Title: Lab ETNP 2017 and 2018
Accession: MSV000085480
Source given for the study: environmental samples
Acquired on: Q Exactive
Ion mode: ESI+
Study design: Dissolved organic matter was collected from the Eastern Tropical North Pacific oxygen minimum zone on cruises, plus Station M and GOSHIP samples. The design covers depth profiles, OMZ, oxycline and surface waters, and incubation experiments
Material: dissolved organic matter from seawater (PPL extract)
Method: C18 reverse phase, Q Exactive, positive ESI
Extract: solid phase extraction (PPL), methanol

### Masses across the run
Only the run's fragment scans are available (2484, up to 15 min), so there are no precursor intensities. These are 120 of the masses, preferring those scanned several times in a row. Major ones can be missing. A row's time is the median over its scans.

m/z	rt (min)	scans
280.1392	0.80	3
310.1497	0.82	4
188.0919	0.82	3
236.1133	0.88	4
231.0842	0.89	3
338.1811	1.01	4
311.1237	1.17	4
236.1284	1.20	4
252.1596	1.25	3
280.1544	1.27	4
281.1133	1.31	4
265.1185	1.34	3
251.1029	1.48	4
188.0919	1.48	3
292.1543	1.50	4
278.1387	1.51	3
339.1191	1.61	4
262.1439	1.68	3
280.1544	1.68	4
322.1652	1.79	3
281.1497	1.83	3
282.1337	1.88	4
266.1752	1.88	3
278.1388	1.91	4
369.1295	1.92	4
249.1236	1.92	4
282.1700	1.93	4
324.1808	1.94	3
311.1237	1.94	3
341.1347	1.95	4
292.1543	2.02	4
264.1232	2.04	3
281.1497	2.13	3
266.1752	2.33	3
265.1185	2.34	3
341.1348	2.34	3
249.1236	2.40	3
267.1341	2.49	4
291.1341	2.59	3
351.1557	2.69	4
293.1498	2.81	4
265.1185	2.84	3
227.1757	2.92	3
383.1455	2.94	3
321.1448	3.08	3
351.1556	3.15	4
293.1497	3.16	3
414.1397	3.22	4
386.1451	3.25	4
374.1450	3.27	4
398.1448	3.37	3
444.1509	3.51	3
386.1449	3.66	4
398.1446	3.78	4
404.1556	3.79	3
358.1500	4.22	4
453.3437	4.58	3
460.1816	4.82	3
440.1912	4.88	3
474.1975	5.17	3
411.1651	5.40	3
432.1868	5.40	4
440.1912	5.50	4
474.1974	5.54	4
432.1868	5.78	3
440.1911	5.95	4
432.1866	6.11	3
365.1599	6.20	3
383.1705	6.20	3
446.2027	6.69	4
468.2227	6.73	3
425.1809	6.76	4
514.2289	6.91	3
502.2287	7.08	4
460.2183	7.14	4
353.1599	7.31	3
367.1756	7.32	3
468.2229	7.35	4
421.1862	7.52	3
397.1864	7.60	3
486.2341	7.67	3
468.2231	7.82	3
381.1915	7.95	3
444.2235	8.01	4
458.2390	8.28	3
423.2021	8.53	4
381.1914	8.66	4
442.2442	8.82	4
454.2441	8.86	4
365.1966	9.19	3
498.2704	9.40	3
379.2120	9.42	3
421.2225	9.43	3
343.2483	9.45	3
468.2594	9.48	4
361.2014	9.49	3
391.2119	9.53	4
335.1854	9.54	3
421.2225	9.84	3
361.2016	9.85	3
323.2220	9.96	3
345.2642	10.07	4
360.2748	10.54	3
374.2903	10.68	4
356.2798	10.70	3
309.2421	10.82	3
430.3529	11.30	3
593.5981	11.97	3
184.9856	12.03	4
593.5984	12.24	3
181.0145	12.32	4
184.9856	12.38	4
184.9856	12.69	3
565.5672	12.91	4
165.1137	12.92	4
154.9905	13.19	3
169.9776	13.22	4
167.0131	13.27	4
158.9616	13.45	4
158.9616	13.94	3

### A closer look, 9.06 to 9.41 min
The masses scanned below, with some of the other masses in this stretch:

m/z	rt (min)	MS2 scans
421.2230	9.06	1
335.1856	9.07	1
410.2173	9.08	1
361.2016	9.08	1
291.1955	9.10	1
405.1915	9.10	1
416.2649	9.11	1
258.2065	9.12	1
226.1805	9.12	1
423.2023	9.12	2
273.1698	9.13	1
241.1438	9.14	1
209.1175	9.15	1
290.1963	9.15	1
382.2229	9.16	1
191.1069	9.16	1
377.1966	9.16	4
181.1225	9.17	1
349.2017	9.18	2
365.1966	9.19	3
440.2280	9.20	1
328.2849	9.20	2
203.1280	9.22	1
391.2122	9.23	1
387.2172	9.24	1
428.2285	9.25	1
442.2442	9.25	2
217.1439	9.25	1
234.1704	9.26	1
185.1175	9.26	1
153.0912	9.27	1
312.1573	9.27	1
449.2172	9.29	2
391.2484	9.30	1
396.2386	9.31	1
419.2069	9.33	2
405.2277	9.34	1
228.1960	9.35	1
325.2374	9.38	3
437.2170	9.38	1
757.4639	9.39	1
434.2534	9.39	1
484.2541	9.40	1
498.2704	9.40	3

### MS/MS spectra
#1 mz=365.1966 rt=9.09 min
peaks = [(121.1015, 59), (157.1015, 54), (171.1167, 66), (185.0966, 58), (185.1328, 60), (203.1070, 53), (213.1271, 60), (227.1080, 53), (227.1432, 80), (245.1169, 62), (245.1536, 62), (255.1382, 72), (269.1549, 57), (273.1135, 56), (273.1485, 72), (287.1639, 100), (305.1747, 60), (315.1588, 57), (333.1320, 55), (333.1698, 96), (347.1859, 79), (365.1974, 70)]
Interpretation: C20H29O6+; most likely C20H28O6 as [M+H]+. No structure assigned. Confidence 0.83.
Peaks: 365.1974 C20H29O6+ (precursor) | 347.1859 C20H27O5+ (loss of H2O) | 333.1698 C19H25O5+ (loss of CH4O) | 315.1588 C19H23O4+ | 305.1747 C18H25O4+ (loss of C2H4O2) | 287.1639 C18H23O3+ (loss of C2H6O3) | 273.1485 C17H21O3+ (loss of C3H8O3) | 269.1549 C18H21O2+ | 255.1382 C17H19O2+ | 245.1536 C16H21O2+ | 245.1169 C15H17O3+ | 227.1432 C16H19O+ | 213.1271 C15H17O+ | 203.1070 C13H15O2+ | 185.1328 C14H17+ | 185.0966 C13H13O+ | 171.1167 C13H15+ | 157.1015 C12H13+ | 121.1015 C9H13+
Chance of each structure for C20H28O6 [M+H]+: Penioxalicin, C=C1CC2OC(=O)C(C)C2C(C)(CC(=O)O)C1CCC(C)=C(C)C(=O)O (0.07) | COC(=O)C1(C)CCCC2(C)C(CCC3=CC(=O)OC3)OC(=O)CCC12 (0.06) | something else (0.87)

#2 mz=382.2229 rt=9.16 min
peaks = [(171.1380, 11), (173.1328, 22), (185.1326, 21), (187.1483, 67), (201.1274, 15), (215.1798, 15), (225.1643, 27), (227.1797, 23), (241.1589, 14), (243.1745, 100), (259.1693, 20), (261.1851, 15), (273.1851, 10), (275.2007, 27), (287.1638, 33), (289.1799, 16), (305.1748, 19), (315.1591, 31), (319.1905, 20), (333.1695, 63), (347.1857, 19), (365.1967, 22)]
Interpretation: Comes out with scan 1, and together they fit one molecule, C20H28O6, as [M+H]+ there and [M+NH4]+ here. That would make the ion C20H32NO6+.
Peaks: 365.1967 C20H29O6+ (loss of NH3) | 347.1857 C20H27O5+ (loss of H2O + NH3) | 333.1695 C19H25O5+ | 319.1905 C19H27O4+ (loss of CH5NO2) | 315.1591 C19H23O4+ | 305.1748 C18H25O4+ (loss of C2H7NO2) | 289.1799 C18H25O3+ (loss of C2H7NO3) | 287.1638 C18H23O3+ | 275.2007 C18H27O2+ | 273.1851 C18H25O2+ | 261.1851 C17H25O2+ | 259.1693 C17H23O2+ | 243.1745 C17H23O+ | 241.1589 C17H21O+ | 227.1797 C17H23+ | 225.1643 C17H21+ | 215.1798 C16H23+ | 201.1274 C14H17O+ | 187.1483 C14H19+ | 185.1326 C14H17+ | 173.1328 C13H17+ | 171.1380 C10H19O2+

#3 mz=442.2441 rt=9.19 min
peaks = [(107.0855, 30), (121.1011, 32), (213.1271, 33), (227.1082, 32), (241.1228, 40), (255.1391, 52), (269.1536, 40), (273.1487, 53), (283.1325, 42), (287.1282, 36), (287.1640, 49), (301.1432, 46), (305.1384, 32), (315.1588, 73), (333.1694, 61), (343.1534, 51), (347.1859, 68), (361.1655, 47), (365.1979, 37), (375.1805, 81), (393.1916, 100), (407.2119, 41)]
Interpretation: C22H36NO8+; most likely C22H32O8 as [M+NH4]+. No structure assigned. Confidence 0.96.
Peaks: 393.1916 C21H29O7+ | 375.1805 C21H27O6+ | 361.1655 C20H25O6+ | 347.1859 C20H27O5+ | 343.1534 C20H23O5+ | 333.1694 C19H25O5+ | 315.1588 C19H23O4+ | 241.1228 C16H17O2+ | 213.1271 C15H17O+ | 121.1011 C9H13+ | 107.0855 C8H11+

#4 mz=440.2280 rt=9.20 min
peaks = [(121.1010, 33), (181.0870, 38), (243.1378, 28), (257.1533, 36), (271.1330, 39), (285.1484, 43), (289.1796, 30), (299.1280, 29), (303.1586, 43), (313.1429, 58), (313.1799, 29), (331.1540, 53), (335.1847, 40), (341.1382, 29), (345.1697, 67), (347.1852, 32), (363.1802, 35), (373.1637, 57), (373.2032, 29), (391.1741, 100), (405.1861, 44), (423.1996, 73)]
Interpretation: C22H34NO8+; most likely C22H30O8 as [M+NH4]+. No structure assigned. Confidence 0.95.
Peaks: 423.1996 C22H31O8+ (loss of NH3) | 391.1741 C21H27O7+ | 373.1637 C21H25O6+ | 363.1802 C20H27O6+ (loss of C2H7NO2) | 347.1852 C20H27O5+ (loss of C2H7NO3) | 345.1697 C20H25O5+ | 341.1382 C20H21O5+ | 335.1847 C19H27O5+ | 331.1540 C19H23O5+ | 313.1799 C20H25O3+ | 313.1429 C19H21O4+ | 303.1586 C18H23O4+ | 289.1796 C18H25O3+ | 257.1533 C17H21O2+ | 243.1378 C16H19O2+ | 121.1010 C9H13+

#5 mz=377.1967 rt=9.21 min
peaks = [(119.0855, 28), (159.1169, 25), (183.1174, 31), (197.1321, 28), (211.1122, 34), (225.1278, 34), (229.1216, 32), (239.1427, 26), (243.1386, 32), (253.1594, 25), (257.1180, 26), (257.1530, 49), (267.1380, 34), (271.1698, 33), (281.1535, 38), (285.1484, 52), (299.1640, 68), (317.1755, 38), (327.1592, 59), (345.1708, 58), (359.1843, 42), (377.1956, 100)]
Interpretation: The ion is C21H29O6+. Confidence 1.00.
Peaks: 377.1956 C21H29O6+ (precursor) | 359.1843 C21H27O5+ (loss of H2O) | 345.1708 C20H25O5+ (loss of CH4O) | 327.1592 C20H23O4+ | 317.1755 C19H25O4+ (loss of C2H4O2) | 299.1640 C19H23O3+ (loss of C2H6O3) | 285.1484 C18H21O3+ (loss of C3H8O3) | 281.1535 C19H21O2+ | 271.1698 C18H23O2+ | 267.1380 C18H19O2+ | 257.1530 C17H21O2+ | 257.1180 C16H17O3+ | 253.1594 C18H21O+ | 243.1386 C16H19O2+ | 239.1427 C17H19O+ | 229.1216 C15H17O2+ | 225.1278 C16H17O+ | 211.1122 C15H15O+ | 197.1321 C15H17+ | 183.1174 C14H15+ | 159.1169 C12H15+ | 119.0855 C9H11+

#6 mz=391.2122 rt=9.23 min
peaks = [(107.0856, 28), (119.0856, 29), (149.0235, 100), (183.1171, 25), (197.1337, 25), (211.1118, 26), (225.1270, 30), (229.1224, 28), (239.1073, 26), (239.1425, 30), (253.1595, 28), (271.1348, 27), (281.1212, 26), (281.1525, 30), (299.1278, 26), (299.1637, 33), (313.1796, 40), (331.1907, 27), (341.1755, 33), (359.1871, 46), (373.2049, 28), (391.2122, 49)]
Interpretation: C22H31O6+; most likely C22H30O6 as [M+H]+. No structure assigned. Confidence 0.76.
Peaks: 391.2122 C22H31O6+ (precursor) | 359.1871 C21H27O5+ (loss of CH4O) | 341.1755 C21H25O4+ | 331.1907 C20H27O4+ (loss of C2H4O2) | 313.1796 C20H25O3+ (loss of C2H6O3) | 299.1637 C19H23O3+ (loss of C3H8O3) | 281.1525 C19H21O2+ | 253.1595 C18H21O+ | 239.1425 C17H19O+ | 229.1224 C15H17O2+ | 225.1270 C16H17O+ | 211.1118 C15H15O+ | 183.1171 C14H15+ | 149.0235 C8H5O3+ | 119.0856 C9H11+ | 107.0856 C8H11+

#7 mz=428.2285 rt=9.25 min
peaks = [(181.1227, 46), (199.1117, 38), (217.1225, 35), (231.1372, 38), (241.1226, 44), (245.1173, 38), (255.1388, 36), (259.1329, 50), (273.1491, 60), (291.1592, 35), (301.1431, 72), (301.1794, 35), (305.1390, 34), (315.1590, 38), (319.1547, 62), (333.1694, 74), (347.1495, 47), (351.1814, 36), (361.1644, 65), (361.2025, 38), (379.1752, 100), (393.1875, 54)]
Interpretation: C21H34NO8+; most likely C21H30O8 as [M+NH4]+. No structure assigned. Confidence 0.94.
Peaks: 379.1752 C20H27O7+ | 361.1644 C20H25O6+ | 351.1814 C19H27O6+ (loss of C2H7NO2) | 347.1495 C19H23O6+ | 333.1694 C19H25O5+ | 319.1547 C18H23O5+ | 315.1590 C19H23O4+ | 301.1794 C19H25O3+ | 301.1431 C18H21O4+ | 291.1592 C17H23O4+ | 231.1372 C15H19O2+ | 217.1225 C14H17O2+ | 199.1117 C14H15O+ | 181.1227 C11H17O2+

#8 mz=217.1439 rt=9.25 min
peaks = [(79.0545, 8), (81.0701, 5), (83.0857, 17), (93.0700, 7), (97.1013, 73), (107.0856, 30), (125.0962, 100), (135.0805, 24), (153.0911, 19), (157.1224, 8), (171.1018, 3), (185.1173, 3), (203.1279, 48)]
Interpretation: Likely Dimethyl azelate, COC(=O)CCCCCCCC(=O)OC (C11H20O4, [M+H]+). Confidence 0.71. Likely class: Fatty Acyls.
Peaks: 203.1279 C10H19O4+ (loss of CH2) | 157.1224 C9H17O2+ from *CCCCCCCC(=O)OC | 153.0911 C9H13O2+ | 135.0805 C9H11O+ | 125.0962 C8H13O+ (loss of C3H8O3) | 107.0856 C8H11+ | 97.1013 C7H13+ | 93.0700 C7H9+ | 83.0857 C6H11+ | 81.0701 C6H9+ | 79.0545 C6H7+
Chance of each structure for C11H20O4 [M+H]+: Dimethyl azelate, COC(=O)CCCCCCCC(=O)OC (0.71) | 10-Methoxy-10-oxodecanoic acid, COC(=O)CCCCCCCCC(=O)O (0.04) | something else (0.25)

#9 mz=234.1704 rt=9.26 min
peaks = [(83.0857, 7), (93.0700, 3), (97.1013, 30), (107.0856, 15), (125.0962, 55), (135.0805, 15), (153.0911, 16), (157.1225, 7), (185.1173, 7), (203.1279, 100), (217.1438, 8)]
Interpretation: Elutes with scan 8, and together they fit one molecule, C11H20O4, as [M+H]+ there and [M+NH4]+ here. Tentatively Dimethyl azelate, COC(=O)CCCCCCCC(=O)OC (C11H20O4, [M+NH4]+). Confidence 0.52.
Peaks: 217.1438 C11H21O4+ (loss of NH3) | 203.1279 C10H19O4+ (loss of CH5N) | 185.1173 C10H17O3+ | 157.1225 C9H17O2+ (loss of C2H7NO2) | 153.0911 C9H13O2+ | 135.0805 C9H11O+ | 125.0962 C8H13O+ | 107.0856 C8H11+ | 97.1013 C7H13+ | 83.0857 C6H11+
Chance of each structure for C11H20O4 [M+NH4]+: Dimethyl azelate, COC(=O)CCCCCCCC(=O)OC (0.52) | 10-Methoxy-10-oxodecanoic acid, COC(=O)CCCCCCCCC(=O)O (0.06) | something else (0.42)

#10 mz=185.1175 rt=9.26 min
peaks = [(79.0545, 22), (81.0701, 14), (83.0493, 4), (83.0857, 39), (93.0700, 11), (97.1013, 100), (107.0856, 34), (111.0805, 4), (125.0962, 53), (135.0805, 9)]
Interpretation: Tentatively COC(=O)CCCCCCCC(=O)O (C10H18O4, [M+H-H2O]+). Confidence 0.60.
Peaks: 135.0805 C9H11O+ | 125.0962 C8H13O+ (loss of C2H4O2) | 107.0856 C8H11+ (loss of C2H6O3) | 97.1013 C7H13+ (loss of C3H4O3) | 93.0700 C7H9+ (loss of C3H8O3) | 83.0857 C6H11+ | 81.0701 C6H9+ | 79.0545 C6H7+
Chance of each structure for C10H18O4 [M+H-H2O]+: COC(=O)CCCCCCCC(=O)O (0.60) | Sebacic acid, O=C(O)CCCCCCCCC(=O)O (0.06) | something else (0.34)

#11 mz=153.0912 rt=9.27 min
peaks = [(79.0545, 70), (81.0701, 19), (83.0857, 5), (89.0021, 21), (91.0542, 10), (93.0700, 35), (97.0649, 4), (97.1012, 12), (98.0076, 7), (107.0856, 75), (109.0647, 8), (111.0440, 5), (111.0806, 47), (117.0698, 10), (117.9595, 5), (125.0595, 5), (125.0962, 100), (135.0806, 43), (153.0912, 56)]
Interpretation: The ion is C9H13O2+. May be an in-source fragment. Confidence 1.00.
Peaks: 153.0912 C9H13O2+ (precursor) | 135.0806 C9H11O+ (loss of H2O) | 125.0962 C8H13O+ (loss of CO) | 125.0595 C7H9O2+ (loss of C2H4) | 117.0698 C9H9+ (loss of 2 H2O) | 111.0806 C7H11O+ (loss of C2H2O) | 111.0440 C6H7O2+ (loss of C3H6) | 109.0647 C7H9O+ (loss of C2H4O) | 107.0856 C8H11+ (loss of CH2O2) | 97.1012 C7H13+ (loss of C2O2) | 93.0700 C7H9+ (loss of C2H4O2) | 91.0542 C7H7+ (loss of C2H6O2) | 83.0857 C6H11+ (loss of C3H2O2) | 81.0701 C6H9+ (loss of C3H4O2) | 79.0545 C6H7+ (loss of C3H6O2)

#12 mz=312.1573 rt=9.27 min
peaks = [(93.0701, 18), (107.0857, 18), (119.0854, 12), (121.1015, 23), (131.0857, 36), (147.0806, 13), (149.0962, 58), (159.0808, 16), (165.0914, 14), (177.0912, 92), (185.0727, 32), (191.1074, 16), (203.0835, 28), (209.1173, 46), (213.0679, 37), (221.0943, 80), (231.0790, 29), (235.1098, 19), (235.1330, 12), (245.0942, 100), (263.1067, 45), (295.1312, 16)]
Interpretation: Mass differences fit NH3 to 295.1312, C3H9NO2 to 221.0943. Fragments with one fitting formula: 149.0962 C10H13O+, 131.0857 C10H11+, 121.1015 C9H13+, 119.0854 C9H11+, 107.0857 C8H11+, 93.0701 C7H9+.

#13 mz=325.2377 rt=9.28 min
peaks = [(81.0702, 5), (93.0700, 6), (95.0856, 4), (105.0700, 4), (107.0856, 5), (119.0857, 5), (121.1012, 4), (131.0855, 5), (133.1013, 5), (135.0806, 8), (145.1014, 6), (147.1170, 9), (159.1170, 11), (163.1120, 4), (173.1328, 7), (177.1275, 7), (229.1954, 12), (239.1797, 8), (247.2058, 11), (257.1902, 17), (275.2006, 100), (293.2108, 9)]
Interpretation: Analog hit: FA 18:2;O3 | [M+H-H2O]+ | delta +14.0157 | +CH2. 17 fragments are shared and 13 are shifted. Ion formula C19H33O4+. The link is tentative.
Peaks: 293.2108 C18H29O3+ (loss of CH4O) | 275.2006 C18H27O2+ | 257.1902 C18H25O+ | 239.1797 C18H23+ | 229.1954 C17H25+ | 177.1275 C12H17O+ | 173.1328 C13H17+ | 163.1120 C11H15O+ | 159.1170 C12H15+ | 147.1170 C11H15+ | 145.1014 C11H13+ | 135.0806 C9H11O+ | 133.1013 C10H13+ | 131.0855 C10H11+ | 121.1012 C9H13+ | 119.0857 C9H11+ | 107.0856 C8H11+ | 105.0700 C8H9+ | 95.0856 C7H11+ | 93.0700 C7H9+ | 81.0702 C6H9+

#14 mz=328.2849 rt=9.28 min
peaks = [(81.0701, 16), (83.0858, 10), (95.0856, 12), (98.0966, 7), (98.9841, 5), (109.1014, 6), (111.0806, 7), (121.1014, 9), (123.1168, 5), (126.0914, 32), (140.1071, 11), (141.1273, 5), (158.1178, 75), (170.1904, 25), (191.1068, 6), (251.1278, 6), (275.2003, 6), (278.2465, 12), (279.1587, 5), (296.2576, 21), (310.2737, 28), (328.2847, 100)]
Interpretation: The ion is C19H38NO3+. Confidence 1.00.
Peaks: 328.2847 C19H38NO3+ (precursor) | 310.2737 C19H36NO2+ (loss of H2O) | 296.2576 C18H34NO2+ (loss of CH4O) | 278.2465 C18H32NO+ | 170.1904 C11H24N+ | 158.1178 C8H16NO2+ | 141.1273 C9H17O+ | 140.1071 C8H14NO+ | 126.0914 C7H12NO+ | 123.1168 C9H15+ | 121.1014 C9H13+ | 111.0806 C7H11O+ | 109.1014 C8H13+ | 98.0966 C6H12N+ | 95.0856 C7H11+ | 83.0858 C6H11+ | 81.0701 C6H9+

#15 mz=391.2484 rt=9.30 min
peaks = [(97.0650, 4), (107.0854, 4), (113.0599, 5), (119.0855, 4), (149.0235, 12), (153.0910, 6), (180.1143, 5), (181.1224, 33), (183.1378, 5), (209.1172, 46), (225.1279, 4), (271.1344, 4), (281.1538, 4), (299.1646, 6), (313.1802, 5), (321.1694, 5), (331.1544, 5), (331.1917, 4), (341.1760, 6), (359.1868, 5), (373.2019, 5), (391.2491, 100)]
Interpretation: Ion formula probably C23H35O5+. A better scan would help confirm this. Confidence 0.82.
Peaks: 391.2491 C23H35O5+ (precursor) | 331.1917 C20H27O4+ (loss of C3H8O) | 321.1694 C18H25O5+ (loss of C5H10) | 313.1802 C20H25O3+ | 209.1172 C12H17O3+ | 183.1378 C11H19O2+ | 181.1224 C11H17O2+ | 180.1143 C11H16O2+• | 153.0910 C9H13O2+ | 149.0235 C8H5O3+ | 119.0855 C9H11+ | 113.0599 C6H9O2+ | 107.0854 C8H11+ | 97.0650 C6H9O+

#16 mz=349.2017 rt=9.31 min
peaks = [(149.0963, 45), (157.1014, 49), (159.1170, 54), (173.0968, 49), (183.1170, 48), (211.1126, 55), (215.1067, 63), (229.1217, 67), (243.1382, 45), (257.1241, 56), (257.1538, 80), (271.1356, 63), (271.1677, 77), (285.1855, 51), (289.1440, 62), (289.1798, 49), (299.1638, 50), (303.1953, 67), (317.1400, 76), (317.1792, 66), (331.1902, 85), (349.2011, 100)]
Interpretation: C20H29O5+; most likely C20H28O5 as [M+H]+. No structure assigned. Confidence 0.81.
Peaks: 349.2011 C20H29O5+ (precursor) | 331.1902 C20H27O4+ (loss of H2O) | 303.1953 C19H27O3+ (loss of CH2O2) | 299.1638 C19H23O3+ | 289.1798 C18H25O3+ (loss of C2H4O2) | 289.1440 C17H21O4+ (loss of C3H8O) | 285.1855 C19H25O2+ (loss of CH2O2 + H2O) | 257.1538 C17H21O2+ (loss of C3H8O3) | 243.1382 C16H19O2+ | 229.1217 C15H17O2+ | 215.1067 C14H15O2+ | 183.1170 C14H15+ | 173.0968 C12H13O+ | 159.1170 C12H15+ | 157.1014 C12H13+ | 149.0963 C10H13O+

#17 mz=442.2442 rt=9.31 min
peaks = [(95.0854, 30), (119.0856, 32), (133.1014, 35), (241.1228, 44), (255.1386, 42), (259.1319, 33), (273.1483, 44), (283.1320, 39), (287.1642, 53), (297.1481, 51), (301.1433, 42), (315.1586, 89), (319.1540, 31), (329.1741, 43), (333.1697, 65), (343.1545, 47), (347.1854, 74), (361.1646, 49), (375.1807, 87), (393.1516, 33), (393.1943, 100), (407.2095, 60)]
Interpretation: C22H36NO8+; most likely C22H32O8 as [M+NH4]+. No structure assigned. Confidence 0.95.
Peaks: 375.1807 C21H27O6+ | 361.1646 C20H25O6+ | 347.1854 C20H27O5+ | 343.1545 C20H23O5+ | 333.1697 C19H25O5+ | 329.1741 C20H25O4+ | 315.1586 C19H23O4+ | 297.1481 C19H21O3+ | 241.1228 C16H17O2+ | 133.1014 C10H13+ | 119.0856 C9H11+ | 95.0854 C7H11+

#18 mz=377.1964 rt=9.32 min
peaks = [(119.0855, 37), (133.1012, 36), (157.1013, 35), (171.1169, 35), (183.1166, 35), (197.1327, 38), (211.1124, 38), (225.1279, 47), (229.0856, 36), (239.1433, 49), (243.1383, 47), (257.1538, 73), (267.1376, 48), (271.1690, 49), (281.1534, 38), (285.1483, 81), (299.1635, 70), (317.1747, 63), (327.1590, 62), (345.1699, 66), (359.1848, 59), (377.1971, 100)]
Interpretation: C21H29O6+; most likely C21H28O6 as [M+H]+. No structure assigned. Confidence 0.86.
Peaks: 377.1971 C21H29O6+ (precursor) | 359.1848 C21H27O5+ (loss of H2O) | 345.1699 C20H25O5+ (loss of CH4O) | 327.1590 C20H23O4+ | 317.1747 C19H25O4+ (loss of C2H4O2) | 299.1635 C19H23O3+ (loss of C2H6O3) | 285.1483 C18H21O3+ (loss of C3H8O3) | 281.1534 C19H21O2+ | 271.1690 C18H23O2+ | 267.1376 C18H19O2+ | 257.1538 C17H21O2+ | 243.1383 C16H19O2+ | 239.1433 C17H19O+ | 229.0856 C14H13O3+ | 225.1279 C16H17O+ | 211.1124 C15H15O+ | 197.1327 C15H17+ | 183.1166 C14H15+ | 171.1169 C13H15+ | 157.1013 C12H13+ | 133.1012 C10H13+ | 119.0855 C9H11+

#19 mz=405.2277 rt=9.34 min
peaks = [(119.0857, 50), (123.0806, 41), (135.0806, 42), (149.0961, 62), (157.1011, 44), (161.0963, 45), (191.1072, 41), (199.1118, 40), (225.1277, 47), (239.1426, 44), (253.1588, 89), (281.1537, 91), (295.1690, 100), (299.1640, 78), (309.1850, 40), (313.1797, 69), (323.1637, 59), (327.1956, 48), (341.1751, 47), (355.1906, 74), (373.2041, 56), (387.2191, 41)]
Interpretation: The ion is C23H33O6+. Confidence 1.00.
Peaks: 355.1906 C22H27O4+ | 341.1751 C21H25O4+ | 327.1956 C21H27O3+ (loss of C2H6O3) | 323.1637 C21H23O3+ | 313.1797 C20H25O3+ (loss of C3H8O3) | 309.1850 C21H25O2+ | 299.1640 C19H23O3+ | 295.1690 C20H23O2+ | 253.1588 C18H21O+ | 239.1426 C17H19O+ | 225.1277 C16H17O+ | 199.1118 C14H15O+ | 191.1072 C12H15O2+ | 161.0963 C11H13O+ | 157.1011 C12H13+ | 149.0961 C10H13O+ | 135.0806 C9H11O+ | 123.0806 C8H11O+ | 119.0857 C9H11+

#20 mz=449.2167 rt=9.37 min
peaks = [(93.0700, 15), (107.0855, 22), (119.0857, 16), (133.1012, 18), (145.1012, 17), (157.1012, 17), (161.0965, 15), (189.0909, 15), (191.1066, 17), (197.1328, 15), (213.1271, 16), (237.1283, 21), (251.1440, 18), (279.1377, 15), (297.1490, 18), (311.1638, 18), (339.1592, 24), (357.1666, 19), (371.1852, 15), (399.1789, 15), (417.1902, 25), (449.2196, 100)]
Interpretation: The ion is C24H33O8+. Confidence 0.98.
Peaks: 449.2196 C24H33O8+ (precursor) | 417.1902 C23H29O7+ (loss of CH4O) | 399.1789 C23H27O6+ | 371.1852 C22H27O5+ (loss of C2H6O3) | 339.1592 C21H23O4+ | 311.1638 C20H23O3+ | 297.1490 C19H21O3+ | 251.1440 C18H19O+ | 237.1283 C17H17O+ | 213.1271 C15H17O+ | 197.1328 C15H17+ | 191.1066 C12H15O2+ | 189.0909 C12H13O2+ | 161.0965 C11H13O+ | 157.1012 C12H13+ | 145.1012 C11H13+ | 133.1012 C10H13+ | 119.0857 C9H11+ | 107.0855 C8H11+ | 93.0700 C7H9+

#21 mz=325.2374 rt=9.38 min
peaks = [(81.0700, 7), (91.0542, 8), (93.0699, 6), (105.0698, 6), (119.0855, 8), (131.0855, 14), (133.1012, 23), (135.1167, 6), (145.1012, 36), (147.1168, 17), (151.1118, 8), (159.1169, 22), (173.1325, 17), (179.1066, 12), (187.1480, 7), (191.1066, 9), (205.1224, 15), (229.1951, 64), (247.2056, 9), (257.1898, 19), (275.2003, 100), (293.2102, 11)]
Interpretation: C19H33O4+; most likely C19H32O4 as [M+H]+. No structure assigned. Confidence 0.87.
Peaks: 293.2102 C18H29O3+ (loss of CH4O) | 275.2003 C18H27O2+ | 257.1898 C18H25O+ | 247.2056 C17H27O+ (loss of C2H6O3) | 229.1951 C17H25+ | 179.1066 C11H15O2+ | 173.1325 C13H17+ | 159.1169 C12H15+ | 151.1118 C10H15O+ | 147.1168 C11H15+ | 145.1012 C11H13+ | 135.1167 C10H15+ | 133.1012 C10H13+ | 131.0855 C10H11+ | 119.0855 C9H11+ | 105.0698 C8H9+ | 93.0699 C7H9+ | 91.0542 C7H7+ | 81.0700 C6H9+

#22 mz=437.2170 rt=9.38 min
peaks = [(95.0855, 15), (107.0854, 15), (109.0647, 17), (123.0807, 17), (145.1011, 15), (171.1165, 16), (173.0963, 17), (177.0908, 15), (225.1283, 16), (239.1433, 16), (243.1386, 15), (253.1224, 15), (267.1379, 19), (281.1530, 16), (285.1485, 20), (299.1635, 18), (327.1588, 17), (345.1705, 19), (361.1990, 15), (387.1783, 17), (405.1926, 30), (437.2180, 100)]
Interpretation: C23H33O8+; most likely C23H32O8 as [M+H]+. No structure assigned. Confidence 0.84.
Peaks: 437.2180 C23H33O8+ (precursor) | 405.1926 C22H29O7+ (loss of CH4O) | 387.1783 C22H27O6+ | 345.1705 C20H25O5+ (loss of C3H8O3) | 327.1588 C20H23O4+ | 299.1635 C19H23O3+ | 285.1485 C18H21O3+ | 243.1386 C16H19O2+ | 239.1433 C17H19O+ | 225.1283 C16H17O+ | 177.0908 C11H13O2+ | 173.0963 C12H13O+ | 171.1165 C13H15+ | 145.1011 C11H13+ | 123.0807 C8H11O+ | 109.0647 C7H9O+ | 107.0854 C8H11+ | 95.0855 C7H11+

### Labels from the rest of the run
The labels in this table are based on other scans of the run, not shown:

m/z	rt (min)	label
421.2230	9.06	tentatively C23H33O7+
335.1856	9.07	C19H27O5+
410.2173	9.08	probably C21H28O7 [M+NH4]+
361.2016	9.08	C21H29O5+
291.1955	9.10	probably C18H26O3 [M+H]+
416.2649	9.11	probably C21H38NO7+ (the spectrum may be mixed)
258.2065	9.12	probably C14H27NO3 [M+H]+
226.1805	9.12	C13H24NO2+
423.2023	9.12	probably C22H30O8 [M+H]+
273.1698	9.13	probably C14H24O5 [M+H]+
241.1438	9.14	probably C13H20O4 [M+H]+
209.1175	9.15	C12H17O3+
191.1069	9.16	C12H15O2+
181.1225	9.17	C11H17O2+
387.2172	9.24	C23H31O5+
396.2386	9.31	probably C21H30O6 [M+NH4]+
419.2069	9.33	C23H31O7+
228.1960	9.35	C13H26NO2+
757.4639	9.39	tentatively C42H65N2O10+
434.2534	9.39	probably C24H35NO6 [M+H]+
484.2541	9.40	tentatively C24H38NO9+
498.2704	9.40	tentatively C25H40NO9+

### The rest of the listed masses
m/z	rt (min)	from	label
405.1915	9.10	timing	probably [M+H-H2O]+ of the molecule that gives 423.2023 (C22H30O8)
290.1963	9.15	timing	probably [M+NH4]+ of the molecule that gives 273.1698 (C14H24O5)
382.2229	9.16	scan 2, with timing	probably [M+NH4]+ of the molecule that gives 365.1966 (C20H28O6)
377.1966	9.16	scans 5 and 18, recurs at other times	probably C21H28O6 [M+H]+ (perhaps background, or a peak's tail)
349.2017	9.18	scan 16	probably C20H28O5 [M+H]+
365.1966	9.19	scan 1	probably C20H28O6 [M+H]+
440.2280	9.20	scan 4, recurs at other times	probably C22H30O8 [M+NH4]+ (perhaps background, or a peak's tail)
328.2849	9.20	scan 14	C19H38NO3+
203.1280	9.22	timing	probably [M+H]+ of the molecule that gives 185.1175 (tentatively COC(=O)CCCCCCCC(=O)O)
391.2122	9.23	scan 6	probably C22H30O6 [M+H]+
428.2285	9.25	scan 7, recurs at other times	probably C21H30O8 [M+NH4]+ (perhaps background, or a peak's tail)
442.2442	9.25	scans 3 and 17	probably C22H32O8 [M+NH4]+
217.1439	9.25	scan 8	likely Dimethyl azelate, C11H20O4 [M+H]+
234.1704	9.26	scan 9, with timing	probably [M+NH4]+ of the molecule that gives 217.1439 (likely Dimethyl azelate)
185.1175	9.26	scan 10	tentatively COC(=O)CCCCCCCC(=O)O, C10H18O4 [M+H-H2O]+
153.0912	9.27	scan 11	C9H13O2+
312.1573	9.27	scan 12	unlabelled
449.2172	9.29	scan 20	C24H33O8+
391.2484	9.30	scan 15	tentatively C23H35O5+
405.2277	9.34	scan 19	C23H33O6+
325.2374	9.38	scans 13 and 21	probably C19H32O4 [M+H]+
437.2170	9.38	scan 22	probably C23H32O8 [M+H]+

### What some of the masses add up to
- At 9.12 min, 2 masses probably come from one molecule, C22H30O8: 423.2023 [M+H]+ and 405.1915 [M+H-H2O]+.
- At 9.13 min, 2 masses probably come from one molecule, C14H24O5: 273.1698 [M+H]+ and 290.1963 [M+NH4]+.
- At 9.19 min, 2 masses probably come from one molecule, C20H28O6: 365.1966 [M+H]+ and 382.2229 [M+NH4]+.
- At 9.25 min, 2 masses probably come from one molecule, likely Dimethyl azelate (C11H20O4): 217.1439 [M+H]+ and 234.1704 [M+NH4]+.
- At 9.26 min, 2 masses probably come from one molecule, tentatively COC(=O)CCCCCCCC(=O)O (C10H18O4): 185.1175 [M+H-H2O]+ and 203.1280 [M+H]+.